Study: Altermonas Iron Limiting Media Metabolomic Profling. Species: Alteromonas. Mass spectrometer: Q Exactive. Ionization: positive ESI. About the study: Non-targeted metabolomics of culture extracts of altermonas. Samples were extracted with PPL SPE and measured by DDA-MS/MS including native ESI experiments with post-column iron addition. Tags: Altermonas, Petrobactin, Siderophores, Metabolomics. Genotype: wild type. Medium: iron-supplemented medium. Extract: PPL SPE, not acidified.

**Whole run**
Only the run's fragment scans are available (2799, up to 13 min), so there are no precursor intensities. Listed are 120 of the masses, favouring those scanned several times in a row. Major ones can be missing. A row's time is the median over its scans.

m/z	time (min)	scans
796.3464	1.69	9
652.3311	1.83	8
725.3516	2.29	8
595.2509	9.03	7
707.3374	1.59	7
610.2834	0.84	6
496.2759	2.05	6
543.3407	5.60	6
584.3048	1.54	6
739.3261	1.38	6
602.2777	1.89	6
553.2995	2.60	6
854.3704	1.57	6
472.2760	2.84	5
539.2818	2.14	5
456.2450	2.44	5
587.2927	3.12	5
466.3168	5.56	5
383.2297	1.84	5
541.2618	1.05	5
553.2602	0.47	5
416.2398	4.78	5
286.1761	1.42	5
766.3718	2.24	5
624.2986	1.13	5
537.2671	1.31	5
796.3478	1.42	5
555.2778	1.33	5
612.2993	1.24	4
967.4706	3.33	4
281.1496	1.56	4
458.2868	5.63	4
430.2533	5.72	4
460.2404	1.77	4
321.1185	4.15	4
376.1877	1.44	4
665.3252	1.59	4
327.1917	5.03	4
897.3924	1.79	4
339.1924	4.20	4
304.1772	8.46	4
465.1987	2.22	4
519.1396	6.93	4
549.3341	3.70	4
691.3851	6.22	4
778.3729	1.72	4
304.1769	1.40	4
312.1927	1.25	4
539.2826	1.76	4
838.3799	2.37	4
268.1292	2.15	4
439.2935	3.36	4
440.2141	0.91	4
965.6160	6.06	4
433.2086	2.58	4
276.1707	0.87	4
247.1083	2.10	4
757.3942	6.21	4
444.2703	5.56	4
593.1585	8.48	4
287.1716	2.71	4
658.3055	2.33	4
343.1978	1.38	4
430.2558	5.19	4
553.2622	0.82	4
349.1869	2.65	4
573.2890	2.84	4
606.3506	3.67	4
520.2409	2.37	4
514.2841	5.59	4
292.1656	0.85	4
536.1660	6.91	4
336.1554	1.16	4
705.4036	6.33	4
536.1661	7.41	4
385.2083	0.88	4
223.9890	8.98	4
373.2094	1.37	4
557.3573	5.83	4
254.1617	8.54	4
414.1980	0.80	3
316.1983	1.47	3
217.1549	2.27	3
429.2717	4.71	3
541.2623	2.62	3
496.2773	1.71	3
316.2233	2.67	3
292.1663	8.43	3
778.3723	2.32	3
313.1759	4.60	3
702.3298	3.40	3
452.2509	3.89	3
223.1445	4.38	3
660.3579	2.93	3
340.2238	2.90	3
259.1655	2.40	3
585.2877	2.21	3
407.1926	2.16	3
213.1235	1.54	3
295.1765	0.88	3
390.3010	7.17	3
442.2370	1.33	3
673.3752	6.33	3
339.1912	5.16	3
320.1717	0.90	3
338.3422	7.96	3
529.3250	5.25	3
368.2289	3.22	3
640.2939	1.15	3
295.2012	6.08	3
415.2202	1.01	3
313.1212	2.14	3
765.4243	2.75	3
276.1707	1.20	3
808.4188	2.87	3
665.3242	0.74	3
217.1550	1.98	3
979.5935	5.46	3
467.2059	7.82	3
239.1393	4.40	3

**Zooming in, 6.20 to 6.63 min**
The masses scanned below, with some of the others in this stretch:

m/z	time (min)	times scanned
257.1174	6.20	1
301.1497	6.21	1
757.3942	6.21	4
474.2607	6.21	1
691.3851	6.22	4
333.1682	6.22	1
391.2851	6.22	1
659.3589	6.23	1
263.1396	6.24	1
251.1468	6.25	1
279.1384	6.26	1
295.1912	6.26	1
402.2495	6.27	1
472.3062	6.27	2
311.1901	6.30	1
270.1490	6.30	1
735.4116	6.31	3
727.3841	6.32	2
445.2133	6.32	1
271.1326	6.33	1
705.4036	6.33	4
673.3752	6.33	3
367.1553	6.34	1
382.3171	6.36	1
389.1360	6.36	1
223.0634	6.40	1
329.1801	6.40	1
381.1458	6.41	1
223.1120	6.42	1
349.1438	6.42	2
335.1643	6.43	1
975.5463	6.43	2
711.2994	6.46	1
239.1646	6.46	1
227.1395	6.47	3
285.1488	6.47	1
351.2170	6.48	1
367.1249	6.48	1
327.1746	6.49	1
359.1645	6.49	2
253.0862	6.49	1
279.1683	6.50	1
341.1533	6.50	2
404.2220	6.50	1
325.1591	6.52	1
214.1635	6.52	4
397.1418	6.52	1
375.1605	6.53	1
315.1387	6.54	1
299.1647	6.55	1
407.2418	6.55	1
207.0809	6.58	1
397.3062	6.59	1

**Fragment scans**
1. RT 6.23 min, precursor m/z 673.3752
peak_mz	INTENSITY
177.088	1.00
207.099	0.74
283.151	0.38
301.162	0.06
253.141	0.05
Formula candidates: C32H58NaO13+ 0.23. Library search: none.

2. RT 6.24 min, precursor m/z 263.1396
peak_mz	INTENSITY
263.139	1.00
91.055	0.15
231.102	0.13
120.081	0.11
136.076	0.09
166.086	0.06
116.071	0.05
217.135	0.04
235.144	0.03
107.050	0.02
The ion is C14H19N2O3+. Confidence 0.96. Class: Carboxylic acids and derivatives.
Peak assignments:
  91.055 C7H7+
  107.050 C7H7O+
  116.071 C5H10NO2+
  120.081 C8H10N+
  136.076 C8H10NO+
  166.086 C9H12NO2+
  235.144 C13H19N2O2+
  263.139 precursor

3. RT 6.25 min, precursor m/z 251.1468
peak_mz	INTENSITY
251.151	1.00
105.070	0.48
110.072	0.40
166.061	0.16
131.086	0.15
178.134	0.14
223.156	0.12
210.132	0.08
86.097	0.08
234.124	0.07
Small ions: 131.086 C10H11+, 105.070 C8H9+, 86.097 C5H12N+. Possible markers: 86.097 (leucine or isoleucine immonium). Formula: undetermined. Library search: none.

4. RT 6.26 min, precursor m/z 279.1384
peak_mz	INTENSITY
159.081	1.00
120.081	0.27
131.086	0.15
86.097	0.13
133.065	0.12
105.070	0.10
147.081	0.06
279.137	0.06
Small ions: 131.086 C10H11+, 120.081 C8H10N+, 105.070 C8H9+, 86.097 C5H12N+. Possible markers: 120.081 (phenylalanine immonium). Formula: undetermined. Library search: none.

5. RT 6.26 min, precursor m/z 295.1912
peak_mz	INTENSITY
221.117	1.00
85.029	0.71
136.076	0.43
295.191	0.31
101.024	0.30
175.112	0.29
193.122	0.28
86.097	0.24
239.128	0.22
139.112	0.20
Neutral losses: C4H8 to 239.128. Small ions: 101.024 C4H5O3+, 86.097 C5H12N+, 85.029 C4H5O2+. Possible markers: 86.097 (leucine or isoleucine immonium). Formula: undetermined. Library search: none.

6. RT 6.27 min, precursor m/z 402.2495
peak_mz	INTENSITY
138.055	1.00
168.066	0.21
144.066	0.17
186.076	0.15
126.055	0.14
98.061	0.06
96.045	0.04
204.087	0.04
Likely formula C20H35NO7 ([M+H]+, ion C20H36NO7+). Confidence 0.80. Class: Organooxygen compounds.
Peak assignments:
  96.045 C5H6NO+
  98.061 C5H8NO+
  126.055 C6H8NO2+
  138.055 C7H8NO2+
  144.066 C6H10NO3+
  168.066 C8H10NO3+
  186.076 C8H12NO4+
  204.087 C8H14NO5+

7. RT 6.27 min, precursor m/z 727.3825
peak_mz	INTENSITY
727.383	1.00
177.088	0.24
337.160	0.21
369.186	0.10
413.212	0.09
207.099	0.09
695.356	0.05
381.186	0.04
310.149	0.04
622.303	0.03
Tentative composition C27H52N12NaO10+. Confidence 0.52.
Peak assignments:
  695.356 C26H48N12NaO9+
  727.383 precursor
Structure candidates for C27H52N12O10 [M+Na]+, most likely first:
  46% COCN(COC)c1nc(N(COC)COC)nc(N(COC)CN(COC)c2nc(N(COC)COC)nc(N(COC)COC)n2)n1
  54% something else

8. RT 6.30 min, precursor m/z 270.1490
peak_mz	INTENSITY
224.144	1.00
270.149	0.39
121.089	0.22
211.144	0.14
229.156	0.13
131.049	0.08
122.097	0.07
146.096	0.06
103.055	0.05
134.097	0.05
Likely formula C17H19NO2 ([M+H]+, ion C17H20NO2+). Confidence 0.97. Class: Carboxylic acids and derivatives.
Peak assignments:
  103.055 C8H7+
  121.089 C8H11N+•
  122.097 C8H12N+
  131.049 C9H7O+
  134.097 C9H12N+
  146.096 C10H12N+
  224.144 C16H18N+
  270.149 precursor
Structure candidates for C17H19NO2 [M+H]+, most likely first:
  12% Cc1cc(C)cc(NC(Cc2ccccc2)C(=O)O)c1 (in silico)
  3% 2-(3,4-dimethylanilino)-3-phenylpropanoic acid, Cc1ccc(NC(Cc2ccccc2)C(=O)O)cc1C
  3% 2-(2,6-dimethylanilino)-3-phenylpropanoic acid, Cc1cccc(C)c1NC(Cc1ccccc1)C(=O)O
  82% something else

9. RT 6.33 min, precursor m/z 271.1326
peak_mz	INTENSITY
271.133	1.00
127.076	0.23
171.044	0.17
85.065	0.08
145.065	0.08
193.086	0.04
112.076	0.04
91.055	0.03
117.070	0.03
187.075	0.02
Likely formula C17H18O3 ([M+H]+, ion C17H19O3+). Confidence 0.94. Class: Pyrans.
Peak assignments:
  85.065 C5H9O+
  91.055 C7H7+
  117.070 C9H9+
  127.076 C7H11O2+
  145.065 C10H9O+
  171.044 C11H7O2+
  187.075 C12H11O2+
  193.086 C11H13O3+
  271.133 precursor

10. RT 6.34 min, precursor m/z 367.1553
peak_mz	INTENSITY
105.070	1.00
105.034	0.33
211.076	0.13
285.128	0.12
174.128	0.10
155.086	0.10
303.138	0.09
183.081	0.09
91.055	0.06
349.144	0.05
Tentative composition C22H23O5+. Confidence 0.56.
Peak assignments:
  91.055 C7H7+
  105.034 C7H5O+
  105.070 C8H9+
  155.086 C12H11+
  183.081 C13H11O+
  211.076 C14H11O2+
  285.128 C21H17O+
  303.138 C21H19O2+
  349.144 C22H21O4+

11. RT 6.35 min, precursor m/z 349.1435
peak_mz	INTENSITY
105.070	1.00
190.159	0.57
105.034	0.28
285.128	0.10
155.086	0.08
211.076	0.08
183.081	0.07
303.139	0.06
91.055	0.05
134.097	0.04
The ion is C22H21O4+. Confidence 0.99.
Peak assignments:
  91.055 C7H7+
  105.034 C7H5O+
  105.070 C8H9+
  155.086 C12H11+
  183.081 C13H11O+
  211.076 C14H11O2+
  285.128 C21H17O+
  303.139 C21H19O2+

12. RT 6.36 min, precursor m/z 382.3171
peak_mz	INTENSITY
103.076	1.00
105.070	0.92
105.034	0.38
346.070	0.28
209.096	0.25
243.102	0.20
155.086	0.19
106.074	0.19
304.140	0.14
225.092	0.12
Small ions: 155.086 C12H11+, 105.070 C8H9+, 103.076 C5H11O2+. Formula: undetermined. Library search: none.

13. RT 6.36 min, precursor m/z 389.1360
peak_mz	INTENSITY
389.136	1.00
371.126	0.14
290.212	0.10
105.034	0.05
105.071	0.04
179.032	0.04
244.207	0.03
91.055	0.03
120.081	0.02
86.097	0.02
Neutral losses: H2O to 371.126. Small ions: 120.081 C8H10N+, 105.071 C8H9+, 91.055 C7H7+, 86.097 C5H12N+. Possible markers: 91.055 (benzyl or tropylium). Formula: undetermined. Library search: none.

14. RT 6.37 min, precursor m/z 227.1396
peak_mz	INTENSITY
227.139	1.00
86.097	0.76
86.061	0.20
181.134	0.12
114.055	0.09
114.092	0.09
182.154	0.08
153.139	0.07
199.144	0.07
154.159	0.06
The ion is C11H19N2O3+. Confidence 1.00. Class: Carboxylic acids and derivatives.
Peak assignments:
  86.061 C4H8NO+
  86.097 C5H12N+
  114.055 C5H8NO2+
  114.092 C6H12NO+
  153.139 C9H17N2+
  181.134 C10H17N2O+
  199.144 C10H19N2O2+
  227.139 precursor

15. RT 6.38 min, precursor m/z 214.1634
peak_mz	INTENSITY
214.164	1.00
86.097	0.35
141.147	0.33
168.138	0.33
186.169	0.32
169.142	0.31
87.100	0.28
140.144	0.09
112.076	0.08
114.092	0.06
Neutral losses: CO to 186.169, CH3NO to 169.142. Small ions: 140.144 C9H18N+, 86.097 C5H12N+. Possible markers: 86.097 (leucine or isoleucine immonium). Formula: undetermined. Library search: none.

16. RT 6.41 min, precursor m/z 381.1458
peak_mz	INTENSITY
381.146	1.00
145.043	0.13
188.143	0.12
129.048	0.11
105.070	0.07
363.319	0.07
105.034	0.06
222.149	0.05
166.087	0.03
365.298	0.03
The ion is C24H22NaO3+. This ion alone may not settle the call.

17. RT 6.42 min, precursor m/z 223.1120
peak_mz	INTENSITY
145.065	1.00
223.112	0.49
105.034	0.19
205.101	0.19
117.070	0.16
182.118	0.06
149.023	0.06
Likely formula C16H14O ([M+H]+, ion C16H15O+). Confidence 0.94.
Peak assignments:
  105.034 C7H5O+
  117.070 C9H9+
  145.065 C10H9O+
  205.101 C16H13+
  223.112 precursor
Structure candidates for C16H14O [M+H]+, most likely first:
  9% 4-phenyl-3,4-dihydro-2H-naphthalen-1-one, O=C1CCC(c2ccccc2)c2ccccc21
  7% Dypnone, CC(=CC(=O)c1ccccc1)c1ccccc1
  84% something else

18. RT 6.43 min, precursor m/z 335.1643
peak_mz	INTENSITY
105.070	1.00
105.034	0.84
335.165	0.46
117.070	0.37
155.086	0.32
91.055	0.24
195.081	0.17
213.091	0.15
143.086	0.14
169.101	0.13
The ion is C22H23O3+. Confidence 1.00.
Peak assignments:
  91.055 C7H7+
  105.034 C7H5O+
  105.070 C8H9+
  117.070 C9H9+
  143.086 C11H11+
  155.086 C12H11+
  169.101 C13H13+
  195.081 C14H11O+
  213.091 C14H13O2+
  335.165 precursor

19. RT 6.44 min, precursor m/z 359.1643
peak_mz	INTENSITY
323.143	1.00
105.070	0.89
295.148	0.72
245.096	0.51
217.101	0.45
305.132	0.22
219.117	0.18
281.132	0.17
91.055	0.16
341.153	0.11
The ion is C24H23O3+. Confidence 0.98.
Peak assignments:
  91.055 C7H7+
  105.070 C8H9+
  217.101 C17H13+
  219.117 C17H15+
  245.096 C18H13O+
  281.132 C22H17+
  295.148 C23H19+
  305.132 C24H17+
  323.143 C24H19O+
  341.153 C24H21O2+

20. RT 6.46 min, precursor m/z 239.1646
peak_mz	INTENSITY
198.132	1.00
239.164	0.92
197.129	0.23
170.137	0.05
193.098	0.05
Tentative composition C14H23O3+. The call may need more than this one scan. Much of the strong signal is not assigned to this ion.

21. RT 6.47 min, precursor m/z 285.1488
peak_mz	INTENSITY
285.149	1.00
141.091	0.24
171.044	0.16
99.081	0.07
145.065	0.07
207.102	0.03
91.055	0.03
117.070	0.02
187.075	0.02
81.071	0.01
The ion is C18H21O3+. Confidence 1.00. Class: Pyrans.
Peak assignments:
  81.071 C6H9+
  91.055 C7H7+
  99.081 C6H11O+
  117.070 C9H9+
  141.091 C8H13O2+
  145.065 C10H9O+
  171.044 C11H7O2+
  187.075 C12H11O2+
  207.102 C12H15O3+
  285.149 precursor

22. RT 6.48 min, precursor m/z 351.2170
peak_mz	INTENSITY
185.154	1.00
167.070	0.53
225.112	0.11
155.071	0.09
Likely formula C20H30O5 ([M+H]+, ion C20H31O5+). Confidence 0.73.
Peak assignments:
  155.071 C8H11O3+
  167.070 C9H11O3+
  185.154 C11H21O2+
  225.112 C12H17O4+

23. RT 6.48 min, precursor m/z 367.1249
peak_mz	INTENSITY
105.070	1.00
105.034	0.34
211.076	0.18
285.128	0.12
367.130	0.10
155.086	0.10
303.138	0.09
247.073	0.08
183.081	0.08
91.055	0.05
Small ions: 155.086 C12H11+, 105.070 C8H9+, 91.055 C7H7+. Formula candidates: C18H24ClN2O2S+ 0.27. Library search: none.

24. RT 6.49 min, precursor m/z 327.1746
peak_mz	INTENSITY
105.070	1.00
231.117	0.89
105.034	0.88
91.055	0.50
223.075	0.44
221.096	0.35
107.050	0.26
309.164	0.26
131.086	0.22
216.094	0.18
Neutral losses: H2O to 309.164. Formula candidates: C24H23O+ 0.77; C16H27N2O3S+ 0.22. Under C24H23O+: peaks explained: 309.164 C24H21+, 231.117 C18H15+, 221.096 C16H13O+, 131.086 C10H11+, 107.050 C7H7O+, 105.070 C8H9+, 105.034 C7H5O+, 91.055 C7H7+. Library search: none.

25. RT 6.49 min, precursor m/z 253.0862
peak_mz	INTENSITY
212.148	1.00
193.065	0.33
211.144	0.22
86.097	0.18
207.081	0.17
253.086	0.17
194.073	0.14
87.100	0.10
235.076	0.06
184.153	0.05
Neutral losses: CH2O2 to 207.081, C2H4O2 to 193.065. Small ions: 86.097 C5H12N+. Possible markers: 86.097 (leucine or isoleucine immonium). Formula: undetermined. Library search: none.

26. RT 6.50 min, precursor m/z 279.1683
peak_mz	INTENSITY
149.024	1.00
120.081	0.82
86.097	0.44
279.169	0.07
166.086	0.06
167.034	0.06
Small ions: 86.097 C5H12N+. Possible markers: 86.097 (leucine or isoleucine immonium). Formula candidates: C13H24N2NaO3+ 0.11. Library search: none.

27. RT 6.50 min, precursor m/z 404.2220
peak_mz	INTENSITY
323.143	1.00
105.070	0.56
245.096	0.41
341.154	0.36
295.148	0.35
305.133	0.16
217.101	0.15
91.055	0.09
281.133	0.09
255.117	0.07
Likely formula C26H26O3 ([M+NH4]+, ion C26H30NO3+). Confidence 0.93.
Peak assignments:
  91.055 C7H7+
  105.070 C8H9+
  217.101 C17H13+
  245.096 C18H13O+
  255.117 C20H15+
  295.148 C23H19+
  305.133 C24H17+
  323.143 C24H19O+
  341.154 C24H21O2+

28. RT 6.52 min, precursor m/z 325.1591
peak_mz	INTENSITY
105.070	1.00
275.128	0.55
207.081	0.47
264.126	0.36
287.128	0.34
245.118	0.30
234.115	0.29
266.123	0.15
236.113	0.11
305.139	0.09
The ion is C24H21O+. This scan alone may not settle the call. Much of the strong signal is not assigned to this ion.

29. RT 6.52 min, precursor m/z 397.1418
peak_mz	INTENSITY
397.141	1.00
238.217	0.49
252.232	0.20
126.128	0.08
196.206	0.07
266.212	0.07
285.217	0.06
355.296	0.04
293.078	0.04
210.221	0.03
Small ions: 126.128 C8H16N+. Formula: undetermined. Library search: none.

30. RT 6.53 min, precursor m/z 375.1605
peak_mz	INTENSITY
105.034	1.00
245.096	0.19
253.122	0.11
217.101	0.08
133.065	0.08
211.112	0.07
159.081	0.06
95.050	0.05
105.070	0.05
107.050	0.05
Small ions: 105.070 C8H9+, 95.050 C6H7O+. Formula candidates: C24H23O4+ 0.50. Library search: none.

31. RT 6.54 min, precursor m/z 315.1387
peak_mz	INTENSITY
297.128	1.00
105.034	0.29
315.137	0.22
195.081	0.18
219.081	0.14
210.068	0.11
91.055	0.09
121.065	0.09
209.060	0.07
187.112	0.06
Likely formula C22H18O2 ([M+H]+, ion C22H19O2+). Confidence 0.76.
Peak assignments:
  91.055 C7H7+
  105.034 C7H5O+
  121.065 C8H9O+
  195.081 C14H11O+
  209.060 C14H9O2+
  210.068 C14H10O2+•
  219.081 C16H11O+
  297.128 C22H17O+
  315.137 precursor

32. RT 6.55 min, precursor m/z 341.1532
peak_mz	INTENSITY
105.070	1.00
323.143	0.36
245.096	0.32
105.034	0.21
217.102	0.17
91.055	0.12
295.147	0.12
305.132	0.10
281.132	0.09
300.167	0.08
The ion is C24H21O2+. Confidence 0.99.
Peak assignments:
  91.055 C7H7+
  105.034 C7H5O+
  105.070 C8H9+
  217.102 C17H13+
  245.096 C18H13O+
  281.132 C22H17+
  295.147 C23H19+
  305.132 C24H17+
  323.143 C24H19O+

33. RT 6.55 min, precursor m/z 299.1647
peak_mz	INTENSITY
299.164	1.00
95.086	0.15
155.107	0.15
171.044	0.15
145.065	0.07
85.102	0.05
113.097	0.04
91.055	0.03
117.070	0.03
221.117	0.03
The ion is C19H23O3+. Confidence 0.98.
Peak assignments:
  85.102 C6H13+
  91.055 C7H7+
  95.086 C7H11+
  113.097 C7H13O+
  117.070 C9H9+
  145.065 C10H9O+
  155.107 C9H15O2+
  171.044 C11H7O2+
  221.117 C13H17O3+
  299.164 precursor

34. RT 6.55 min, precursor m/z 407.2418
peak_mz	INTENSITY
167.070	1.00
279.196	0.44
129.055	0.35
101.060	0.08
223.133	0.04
Small ions: 129.055 C6H9O3+, 101.060 C5H9O2+. Formula: undetermined. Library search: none.

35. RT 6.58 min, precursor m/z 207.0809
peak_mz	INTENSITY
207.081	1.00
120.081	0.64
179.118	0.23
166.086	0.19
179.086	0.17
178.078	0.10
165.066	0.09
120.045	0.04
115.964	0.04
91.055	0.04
Neutral losses: CO to 179.086. Formula: undetermined. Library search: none.

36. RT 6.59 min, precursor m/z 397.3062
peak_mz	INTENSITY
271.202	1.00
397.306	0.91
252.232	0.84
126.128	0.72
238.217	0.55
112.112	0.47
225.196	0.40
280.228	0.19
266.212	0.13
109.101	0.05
Likely formula C22H40N2O4 ([M+H]+, ion C22H41N2O4+). Confidence 0.79. Class: Carboxylic acids and derivatives.
Peak assignments:
  109.101 C8H13+
  112.112 C7H14N+
  126.128 C8H16N+
  225.196 C13H25N2O+
  238.217 C15H28NO+
  252.232 C16H30NO+
  266.212 C16H28NO2+
  271.202 C14H27N2O3+
  280.228 C17H30NO2+
  397.306 precursor

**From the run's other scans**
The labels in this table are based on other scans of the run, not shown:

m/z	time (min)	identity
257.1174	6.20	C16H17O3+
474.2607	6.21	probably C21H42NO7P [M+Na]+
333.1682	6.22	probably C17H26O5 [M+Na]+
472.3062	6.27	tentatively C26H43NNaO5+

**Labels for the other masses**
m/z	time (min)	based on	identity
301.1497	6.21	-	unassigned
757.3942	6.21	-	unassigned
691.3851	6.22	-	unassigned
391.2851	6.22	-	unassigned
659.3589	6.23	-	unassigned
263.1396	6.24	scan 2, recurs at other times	C14H19N2O3+ (perhaps background, or a peak's tail)
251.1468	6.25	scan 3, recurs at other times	unassigned (perhaps background, or a peak's tail)
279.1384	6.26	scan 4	unassigned
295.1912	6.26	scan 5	unassigned
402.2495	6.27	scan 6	probably C20H35NO7 [M+H]+
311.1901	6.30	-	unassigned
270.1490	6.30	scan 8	probably C17H19NO2 [M+H]+
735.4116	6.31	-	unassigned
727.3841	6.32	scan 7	tentatively C27H52N12NaO10+
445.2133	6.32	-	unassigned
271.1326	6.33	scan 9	probably C17H18O3 [M+H]+
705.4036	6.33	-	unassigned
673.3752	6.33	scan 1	unassigned
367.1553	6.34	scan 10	tentatively C22H23O5+
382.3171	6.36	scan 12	unassigned
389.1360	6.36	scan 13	unassigned
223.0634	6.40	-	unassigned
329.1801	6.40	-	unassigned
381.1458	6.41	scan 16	probably C24H22NaO3+
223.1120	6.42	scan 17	probably C16H14O [M+H]+
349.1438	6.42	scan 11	C22H21O4+
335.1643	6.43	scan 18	C22H23O3+
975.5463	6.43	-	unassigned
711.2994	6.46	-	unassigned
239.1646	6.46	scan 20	tentatively C14H23O3+ (the spectrum may be mixed)
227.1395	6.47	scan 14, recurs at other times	C11H19N2O3+ (perhaps background, or a peak's tail)
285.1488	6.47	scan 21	C18H21O3+
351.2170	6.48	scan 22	probably C20H30O5 [M+H]+
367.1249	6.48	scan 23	unassigned
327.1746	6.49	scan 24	unassigned
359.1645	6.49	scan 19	C24H23O3+
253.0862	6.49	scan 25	unassigned
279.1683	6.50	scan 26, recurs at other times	unassigned (perhaps background, or a peak's tail)
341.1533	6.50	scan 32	C24H21O2+
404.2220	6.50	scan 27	probably C26H26O3 [M+NH4]+
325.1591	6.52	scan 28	probably C24H21O+ (the spectrum may be mixed)
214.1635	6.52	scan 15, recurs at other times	unassigned (perhaps background, or a peak's tail)
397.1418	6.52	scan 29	unassigned
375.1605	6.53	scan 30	unassigned
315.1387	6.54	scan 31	probably C22H18O2 [M+H]+
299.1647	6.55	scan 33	C19H23O3+
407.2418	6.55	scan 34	unassigned
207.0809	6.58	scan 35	unassigned
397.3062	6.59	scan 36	probably C22H40N2O4 [M+H]+